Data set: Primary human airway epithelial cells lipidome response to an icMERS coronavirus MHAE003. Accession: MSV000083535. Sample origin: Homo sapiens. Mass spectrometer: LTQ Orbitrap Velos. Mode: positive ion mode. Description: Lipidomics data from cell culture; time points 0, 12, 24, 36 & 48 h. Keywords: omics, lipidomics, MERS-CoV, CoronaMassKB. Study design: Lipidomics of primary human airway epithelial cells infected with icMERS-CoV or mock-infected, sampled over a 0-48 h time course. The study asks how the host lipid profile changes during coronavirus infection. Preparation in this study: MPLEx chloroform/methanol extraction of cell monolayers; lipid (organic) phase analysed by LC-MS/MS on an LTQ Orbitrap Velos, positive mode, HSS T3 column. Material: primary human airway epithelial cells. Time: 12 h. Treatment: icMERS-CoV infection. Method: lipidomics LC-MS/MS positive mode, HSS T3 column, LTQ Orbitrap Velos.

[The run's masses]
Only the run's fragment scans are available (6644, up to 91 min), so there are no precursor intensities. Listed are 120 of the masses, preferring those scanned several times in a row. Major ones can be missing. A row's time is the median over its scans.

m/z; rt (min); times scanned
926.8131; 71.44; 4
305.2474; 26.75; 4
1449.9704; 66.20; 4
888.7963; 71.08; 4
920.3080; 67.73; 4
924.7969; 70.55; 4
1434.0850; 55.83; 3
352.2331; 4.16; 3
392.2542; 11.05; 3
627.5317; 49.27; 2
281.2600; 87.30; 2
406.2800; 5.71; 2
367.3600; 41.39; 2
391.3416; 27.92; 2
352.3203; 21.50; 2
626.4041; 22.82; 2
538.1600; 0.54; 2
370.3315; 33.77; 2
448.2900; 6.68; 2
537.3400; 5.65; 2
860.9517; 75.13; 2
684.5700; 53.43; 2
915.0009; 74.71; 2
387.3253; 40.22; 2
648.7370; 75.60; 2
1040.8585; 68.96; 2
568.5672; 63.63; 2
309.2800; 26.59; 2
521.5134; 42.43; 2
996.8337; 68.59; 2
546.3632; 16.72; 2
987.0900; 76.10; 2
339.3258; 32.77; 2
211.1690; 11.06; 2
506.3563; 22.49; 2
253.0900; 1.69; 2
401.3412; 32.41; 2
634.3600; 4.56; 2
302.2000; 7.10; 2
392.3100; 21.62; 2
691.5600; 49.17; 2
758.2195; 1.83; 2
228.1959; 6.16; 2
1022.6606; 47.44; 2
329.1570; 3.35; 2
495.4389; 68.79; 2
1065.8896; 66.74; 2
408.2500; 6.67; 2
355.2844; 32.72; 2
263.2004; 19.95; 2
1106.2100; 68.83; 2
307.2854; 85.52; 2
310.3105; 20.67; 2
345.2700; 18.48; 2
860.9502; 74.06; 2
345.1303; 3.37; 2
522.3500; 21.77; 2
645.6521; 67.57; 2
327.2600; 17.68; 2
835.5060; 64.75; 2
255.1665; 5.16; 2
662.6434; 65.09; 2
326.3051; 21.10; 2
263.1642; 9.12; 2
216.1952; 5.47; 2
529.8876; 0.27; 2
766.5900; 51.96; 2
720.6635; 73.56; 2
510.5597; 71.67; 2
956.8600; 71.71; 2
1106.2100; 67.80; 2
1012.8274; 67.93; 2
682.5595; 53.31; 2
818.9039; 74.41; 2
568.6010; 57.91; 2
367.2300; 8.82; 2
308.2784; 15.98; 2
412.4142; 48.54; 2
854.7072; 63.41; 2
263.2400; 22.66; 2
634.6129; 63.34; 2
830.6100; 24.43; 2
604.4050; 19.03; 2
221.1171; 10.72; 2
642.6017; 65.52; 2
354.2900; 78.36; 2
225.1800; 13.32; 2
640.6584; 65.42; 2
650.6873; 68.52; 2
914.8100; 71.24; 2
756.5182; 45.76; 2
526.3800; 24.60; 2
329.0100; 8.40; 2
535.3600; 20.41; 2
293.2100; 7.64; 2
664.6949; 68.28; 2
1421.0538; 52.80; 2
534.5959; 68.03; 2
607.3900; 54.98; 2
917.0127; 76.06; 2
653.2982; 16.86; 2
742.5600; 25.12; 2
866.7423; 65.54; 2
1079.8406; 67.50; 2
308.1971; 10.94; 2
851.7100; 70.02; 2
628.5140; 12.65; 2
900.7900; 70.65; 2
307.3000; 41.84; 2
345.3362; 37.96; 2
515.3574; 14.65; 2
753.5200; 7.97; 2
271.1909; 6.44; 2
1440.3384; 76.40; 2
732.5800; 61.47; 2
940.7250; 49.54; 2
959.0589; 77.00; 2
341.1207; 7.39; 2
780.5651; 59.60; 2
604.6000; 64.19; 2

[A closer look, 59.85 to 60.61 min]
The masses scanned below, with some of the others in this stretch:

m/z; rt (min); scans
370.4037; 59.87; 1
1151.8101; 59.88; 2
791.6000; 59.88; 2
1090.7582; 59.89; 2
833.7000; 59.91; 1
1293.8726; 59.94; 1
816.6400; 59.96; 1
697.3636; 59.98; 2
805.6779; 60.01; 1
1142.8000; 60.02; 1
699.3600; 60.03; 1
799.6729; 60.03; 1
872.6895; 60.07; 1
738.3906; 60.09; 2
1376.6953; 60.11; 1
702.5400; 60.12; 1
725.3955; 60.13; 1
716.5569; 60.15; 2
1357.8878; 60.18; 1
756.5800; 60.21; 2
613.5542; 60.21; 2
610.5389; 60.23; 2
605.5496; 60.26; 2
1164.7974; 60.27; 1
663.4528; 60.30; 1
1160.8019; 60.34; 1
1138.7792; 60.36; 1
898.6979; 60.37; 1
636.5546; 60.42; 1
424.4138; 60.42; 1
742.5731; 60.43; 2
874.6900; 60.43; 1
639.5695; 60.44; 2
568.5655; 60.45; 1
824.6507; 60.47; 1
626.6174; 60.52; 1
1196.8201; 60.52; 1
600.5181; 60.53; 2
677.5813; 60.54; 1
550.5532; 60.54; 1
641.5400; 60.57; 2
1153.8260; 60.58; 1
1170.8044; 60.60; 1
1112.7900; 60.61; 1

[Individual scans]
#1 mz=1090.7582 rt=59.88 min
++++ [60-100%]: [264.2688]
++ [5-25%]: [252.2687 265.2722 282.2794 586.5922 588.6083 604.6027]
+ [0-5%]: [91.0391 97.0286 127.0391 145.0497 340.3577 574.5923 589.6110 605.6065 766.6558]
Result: [M+H-H2O]+ of C58H109NO18; a weak lead is CCCCCCCCCCCCCC=CC(O)C(COC1OC(COC2OC(CO)C(OC3OC(CO)C(O)C(O)C3O)C(O)C2O)C(O)C(O)C1O)NC(=O)CCCCCCCCCCCCCCCCCCCCC or something close to it. Likely class: Sphingolipids.
Possible structures for C58H109NO18 [M+H-H2O]+ (probability): CCCCCCCCCCCCCC=CC(O)C(COC1OC(CO)C(OC2OC(CO)C(OC3OC(CO)C(O)C(O)C3O)C(O)C2O)C(O)C1O)NC(=O)CCCCCCCCCCCCCCCCCCCCC: 0.05; CCCCCCCCCCCCCC=CC(O)C(COC1OC(COC2OC(CO)C(OC3OC(CO)C(O)C(O)C3O)C(O)C2O)C(O)C(O)C1O)NC(=O)CCCCCCCCCCCCCCCCCCCCC: 0.05; none of these: 0.90
Annotated peaks: 604.6027 C40H78NO2+; 282.2794 C18H36NO+; 264.2688 C18H34N+; 252.2687 C17H34N+

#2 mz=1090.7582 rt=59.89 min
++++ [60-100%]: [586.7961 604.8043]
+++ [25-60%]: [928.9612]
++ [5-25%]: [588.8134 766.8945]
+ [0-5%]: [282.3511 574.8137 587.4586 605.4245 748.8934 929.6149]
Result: Ion formula C58H108NO17+; adduct and structure open. This scan alone may not settle the call. Some main peaks are unassigned, so the spectrum may be mixed.

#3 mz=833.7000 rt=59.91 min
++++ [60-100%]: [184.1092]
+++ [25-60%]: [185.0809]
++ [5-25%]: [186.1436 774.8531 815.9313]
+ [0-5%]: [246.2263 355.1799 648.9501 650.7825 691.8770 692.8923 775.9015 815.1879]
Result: Best ion formula, uncertain: C55H93O5+.
Annotated peaks: 185.0809 C9H13O4+

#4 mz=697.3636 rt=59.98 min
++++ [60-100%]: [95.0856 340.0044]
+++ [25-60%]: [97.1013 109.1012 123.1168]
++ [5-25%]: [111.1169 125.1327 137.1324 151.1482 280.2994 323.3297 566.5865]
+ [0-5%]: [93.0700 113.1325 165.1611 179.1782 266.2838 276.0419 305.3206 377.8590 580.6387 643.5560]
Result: Small ions: 151.1482 C11H19+, 137.1324 C10H17+, 125.1327 C9H17+, 123.1168 C9H15+, 111.1169 C8H15+, 109.1012 C8H13+, 97.1013 C7H13+, 95.0856 C7H11+. Formula: undetermined. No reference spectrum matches.

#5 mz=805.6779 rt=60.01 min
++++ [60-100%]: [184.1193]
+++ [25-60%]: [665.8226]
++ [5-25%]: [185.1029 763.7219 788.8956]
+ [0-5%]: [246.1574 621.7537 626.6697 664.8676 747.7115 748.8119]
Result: Best ion formula, uncertain: C45H94N2O7P+. This scan alone may not settle the call.

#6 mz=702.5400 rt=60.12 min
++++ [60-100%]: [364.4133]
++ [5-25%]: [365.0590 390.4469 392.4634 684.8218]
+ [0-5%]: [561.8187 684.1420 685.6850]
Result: Ion formula C39H77NO7P+; adduct and structure open. This scan alone may not settle the call. Some main peaks are unassigned, so the spectrum may be mixed.

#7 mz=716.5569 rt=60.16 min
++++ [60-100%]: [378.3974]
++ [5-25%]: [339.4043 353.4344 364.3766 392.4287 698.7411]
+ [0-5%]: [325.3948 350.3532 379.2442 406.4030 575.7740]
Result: Ion formula C40H79NO7P+; adduct and structure open. This scan alone may not settle the call. Some main peaks are unassigned, so the spectrum may be mixed.

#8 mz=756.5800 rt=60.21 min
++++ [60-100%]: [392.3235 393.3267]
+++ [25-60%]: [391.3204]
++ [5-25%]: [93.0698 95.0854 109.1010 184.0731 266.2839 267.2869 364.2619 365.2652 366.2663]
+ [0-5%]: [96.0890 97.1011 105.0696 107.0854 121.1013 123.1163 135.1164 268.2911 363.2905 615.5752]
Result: Small ions: 109.1010 C8H13+, 95.0854 C7H11+, 93.0698 C7H9+. Formula: undetermined. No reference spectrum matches.

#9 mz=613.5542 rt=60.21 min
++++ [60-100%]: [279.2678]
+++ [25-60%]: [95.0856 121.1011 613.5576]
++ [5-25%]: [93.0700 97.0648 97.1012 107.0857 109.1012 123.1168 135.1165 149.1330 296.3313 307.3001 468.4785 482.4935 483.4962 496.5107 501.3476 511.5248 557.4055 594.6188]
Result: Formula candidates: C41H73O3+, score 0.65. Top candidate: [M+H]+ of C41H72O3. If C41H73O3+: peaks explained: 511.5248 C37H67+, 307.3001 C21H39O+, 279.2678 C19H35O+, 149.1330 C11H17+, 135.1165 C10H15+, 123.1168 C9H15+, 121.1011 C9H13+, 109.1012 C8H13+, 107.0857 C8H11+, 97.1012 C7H13+, 97.0648 C6H9O+, 95.0856 C7H11+, 93.0700 C7H9+. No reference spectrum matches.

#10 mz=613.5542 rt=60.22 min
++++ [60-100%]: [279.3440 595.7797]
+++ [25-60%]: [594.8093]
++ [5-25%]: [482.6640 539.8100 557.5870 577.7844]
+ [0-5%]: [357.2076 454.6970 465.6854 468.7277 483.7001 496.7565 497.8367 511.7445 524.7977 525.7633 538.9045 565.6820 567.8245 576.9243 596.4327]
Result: Likely inorganic or metal-containing ion.

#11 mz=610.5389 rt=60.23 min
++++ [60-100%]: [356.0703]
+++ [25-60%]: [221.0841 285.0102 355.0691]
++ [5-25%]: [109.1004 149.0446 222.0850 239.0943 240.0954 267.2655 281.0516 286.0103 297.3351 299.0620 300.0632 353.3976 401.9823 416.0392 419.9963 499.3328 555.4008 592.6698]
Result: Likely siloxane background ion. This scan alone may not settle the call.

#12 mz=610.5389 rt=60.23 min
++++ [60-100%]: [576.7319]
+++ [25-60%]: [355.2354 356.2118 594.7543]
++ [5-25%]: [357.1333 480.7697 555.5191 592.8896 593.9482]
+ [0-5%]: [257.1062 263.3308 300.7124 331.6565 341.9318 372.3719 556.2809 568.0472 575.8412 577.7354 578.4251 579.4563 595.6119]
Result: Likely inorganic or metal-containing ion.

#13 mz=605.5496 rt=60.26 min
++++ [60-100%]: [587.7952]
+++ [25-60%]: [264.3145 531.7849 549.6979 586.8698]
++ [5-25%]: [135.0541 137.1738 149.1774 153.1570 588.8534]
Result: Ion formula C39H73O4+; adduct and structure open. This scan alone may not settle the call.

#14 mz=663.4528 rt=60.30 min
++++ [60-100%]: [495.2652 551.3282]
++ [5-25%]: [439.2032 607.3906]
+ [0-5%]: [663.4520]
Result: Likely Tris(2,4-di-tert-butylphenyl)phosphate, CC(C)(C)c1ccc(OP(=O)(Oc2ccc(C(C)(C)C)cc2C(C)(C)C)Oc2ccc(C(C)(C)C)cc2C(C)(C)C)c(C(C)(C)C)c1 (C42H63O4P, [M+H]+). Likely class: Organic phosphoric acids and derivatives.
Possible structures for C42H63O4P [M+H]+ (probability): Tris(2,4-di-tert-butylphenyl)phosphate, CC(C)(C)c1ccc(OP(=O)(Oc2ccc(C(C)(C)C)cc2C(C)(C)C)Oc2ccc(C(C)(C)C)cc2C(C)(C)C)c(C(C)(C)C)c1: 0.80; tris(3,5-ditert-butylphenyl) phosphate, CC(C)(C)c1cc(OP(=O)(Oc2cc(C(C)(C)C)cc(C(C)(C)C)c2)Oc2cc(C(C)(C)C)cc(C(C)(C)C)c2)cc(C(C)(C)C)c1: 0.04; none of these: 0.16
Annotated peaks: 663.4520 C42H64O4P+ (precursor); 607.3906 C38H56O4P+ (loss of C4H8); 551.3282 C34H48O4P+; 495.2652 C30H40O4P+; 439.2032 C26H32O4P+

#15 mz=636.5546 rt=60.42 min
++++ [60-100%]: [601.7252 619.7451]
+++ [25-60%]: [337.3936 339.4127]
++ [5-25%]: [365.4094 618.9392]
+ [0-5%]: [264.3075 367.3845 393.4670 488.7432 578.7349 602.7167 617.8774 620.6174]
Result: Ion formula C39H74NO5+; adduct and structure open. This scan alone may not settle the call. Some main peaks are unassigned, so the spectrum may be mixed.

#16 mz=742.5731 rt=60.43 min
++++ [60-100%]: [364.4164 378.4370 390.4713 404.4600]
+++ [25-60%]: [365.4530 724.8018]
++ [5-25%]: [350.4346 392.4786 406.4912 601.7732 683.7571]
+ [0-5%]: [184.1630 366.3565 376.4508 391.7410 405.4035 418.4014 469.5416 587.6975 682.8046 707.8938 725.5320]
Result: Best ion formula, uncertain: C42H81NO7P+. Some main peaks are unassigned, so the spectrum may be mixed.

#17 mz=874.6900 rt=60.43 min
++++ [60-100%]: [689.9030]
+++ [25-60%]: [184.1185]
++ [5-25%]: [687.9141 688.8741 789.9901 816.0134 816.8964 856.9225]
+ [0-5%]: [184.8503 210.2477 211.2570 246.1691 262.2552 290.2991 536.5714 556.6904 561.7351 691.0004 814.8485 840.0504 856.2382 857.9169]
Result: Best ion formula, uncertain: C56H92NO6+. Some main peaks are unassigned, so the spectrum may be mixed.

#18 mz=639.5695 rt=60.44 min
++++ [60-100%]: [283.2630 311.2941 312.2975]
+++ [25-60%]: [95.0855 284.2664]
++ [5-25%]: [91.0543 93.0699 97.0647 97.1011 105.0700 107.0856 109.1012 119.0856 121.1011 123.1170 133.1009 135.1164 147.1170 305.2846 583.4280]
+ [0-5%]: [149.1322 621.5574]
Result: Likely inorganic or metal-containing ion. This scan alone may not settle the call.

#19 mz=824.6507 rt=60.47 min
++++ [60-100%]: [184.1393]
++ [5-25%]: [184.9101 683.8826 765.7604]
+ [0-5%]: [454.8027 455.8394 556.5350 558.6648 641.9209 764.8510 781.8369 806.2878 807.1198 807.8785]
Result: Best ion formula, uncertain: C48H91NO7P+. This scan alone may not settle the call.

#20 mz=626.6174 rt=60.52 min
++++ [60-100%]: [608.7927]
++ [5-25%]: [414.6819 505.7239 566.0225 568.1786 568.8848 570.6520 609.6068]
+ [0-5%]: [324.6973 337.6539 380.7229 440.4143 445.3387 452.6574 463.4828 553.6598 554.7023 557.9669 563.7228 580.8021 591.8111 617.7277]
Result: Likely inorganic or metal-containing ion.

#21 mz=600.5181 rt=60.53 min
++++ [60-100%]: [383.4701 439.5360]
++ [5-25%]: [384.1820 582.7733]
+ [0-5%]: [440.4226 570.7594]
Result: Ion formula C35H70NO6+; adduct and structure open. This scan alone may not settle the call.

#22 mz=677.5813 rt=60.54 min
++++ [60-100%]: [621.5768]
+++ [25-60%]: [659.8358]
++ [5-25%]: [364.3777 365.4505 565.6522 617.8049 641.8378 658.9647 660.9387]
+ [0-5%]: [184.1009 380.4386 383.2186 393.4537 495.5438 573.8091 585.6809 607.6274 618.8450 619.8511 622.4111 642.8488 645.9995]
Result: Likely inorganic or metal-containing ion.

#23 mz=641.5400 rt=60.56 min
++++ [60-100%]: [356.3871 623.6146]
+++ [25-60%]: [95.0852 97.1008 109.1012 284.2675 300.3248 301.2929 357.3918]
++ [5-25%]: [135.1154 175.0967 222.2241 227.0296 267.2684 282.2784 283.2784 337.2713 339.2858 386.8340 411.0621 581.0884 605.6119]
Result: Likely inorganic or metal-containing ion. This scan alone may not settle the call.

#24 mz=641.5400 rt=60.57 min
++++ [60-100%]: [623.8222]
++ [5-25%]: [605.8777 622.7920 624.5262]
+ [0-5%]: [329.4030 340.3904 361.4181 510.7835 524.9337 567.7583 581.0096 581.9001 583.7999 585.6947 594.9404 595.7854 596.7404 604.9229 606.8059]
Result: Likely inorganic or metal-containing ion.

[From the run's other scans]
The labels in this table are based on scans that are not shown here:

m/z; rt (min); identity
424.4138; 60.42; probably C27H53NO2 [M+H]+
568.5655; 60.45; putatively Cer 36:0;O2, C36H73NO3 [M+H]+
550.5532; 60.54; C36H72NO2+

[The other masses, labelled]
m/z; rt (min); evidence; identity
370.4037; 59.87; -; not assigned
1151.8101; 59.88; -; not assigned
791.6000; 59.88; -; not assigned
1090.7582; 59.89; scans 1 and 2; tentatively CCCCCCCCCCCCCC=CC(O)C(COC1OC(COC2OC(CO)C(OC3OC(CO)C(O)C(O)C3O)C(O)C2O)C(O)C(O)C1O)NC(=O)CCCCCCCCCCCCCCCCCCCCC or an isomer, C58H109NO18 [M+H-H2O]+
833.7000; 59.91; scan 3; tentatively C55H93O5+
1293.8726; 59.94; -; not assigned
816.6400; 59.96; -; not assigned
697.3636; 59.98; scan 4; not assigned
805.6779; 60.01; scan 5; tentatively C45H94N2O7P+
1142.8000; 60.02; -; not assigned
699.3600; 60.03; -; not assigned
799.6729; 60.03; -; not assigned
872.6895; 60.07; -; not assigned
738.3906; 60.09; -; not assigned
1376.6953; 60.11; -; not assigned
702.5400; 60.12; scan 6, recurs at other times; probably C39H77NO7P+ (the spectrum may be mixed) (perhaps background, or a peak's tail)
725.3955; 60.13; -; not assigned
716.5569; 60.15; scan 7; probably C40H79NO7P+ (the spectrum may be mixed)
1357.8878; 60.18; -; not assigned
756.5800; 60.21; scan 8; not assigned
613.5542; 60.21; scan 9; not assigned
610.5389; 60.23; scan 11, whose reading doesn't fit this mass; not assigned
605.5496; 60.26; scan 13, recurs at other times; probably C39H73O4+ (perhaps background, or a peak's tail)
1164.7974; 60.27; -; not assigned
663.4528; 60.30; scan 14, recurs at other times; likely Tris(2,4-di-tert-butylphenyl)phosphate, C42H63O4P [M+H]+, usually a lab contaminant (perhaps background, or a peak's tail)
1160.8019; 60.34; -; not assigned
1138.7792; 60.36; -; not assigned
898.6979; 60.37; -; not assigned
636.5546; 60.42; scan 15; probably C39H74NO5+ (the spectrum may be mixed)
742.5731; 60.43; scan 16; tentatively C42H81NO7P+ (the spectrum may be mixed)
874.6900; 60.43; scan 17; tentatively C56H92NO6+ (the spectrum may be mixed)
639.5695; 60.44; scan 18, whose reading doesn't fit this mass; not assigned
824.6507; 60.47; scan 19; tentatively C48H91NO7P+
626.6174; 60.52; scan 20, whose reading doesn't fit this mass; not assigned
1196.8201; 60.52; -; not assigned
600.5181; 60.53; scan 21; probably C35H70NO6+
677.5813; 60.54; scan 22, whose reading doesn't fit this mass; not assigned
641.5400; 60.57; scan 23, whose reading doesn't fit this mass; not assigned
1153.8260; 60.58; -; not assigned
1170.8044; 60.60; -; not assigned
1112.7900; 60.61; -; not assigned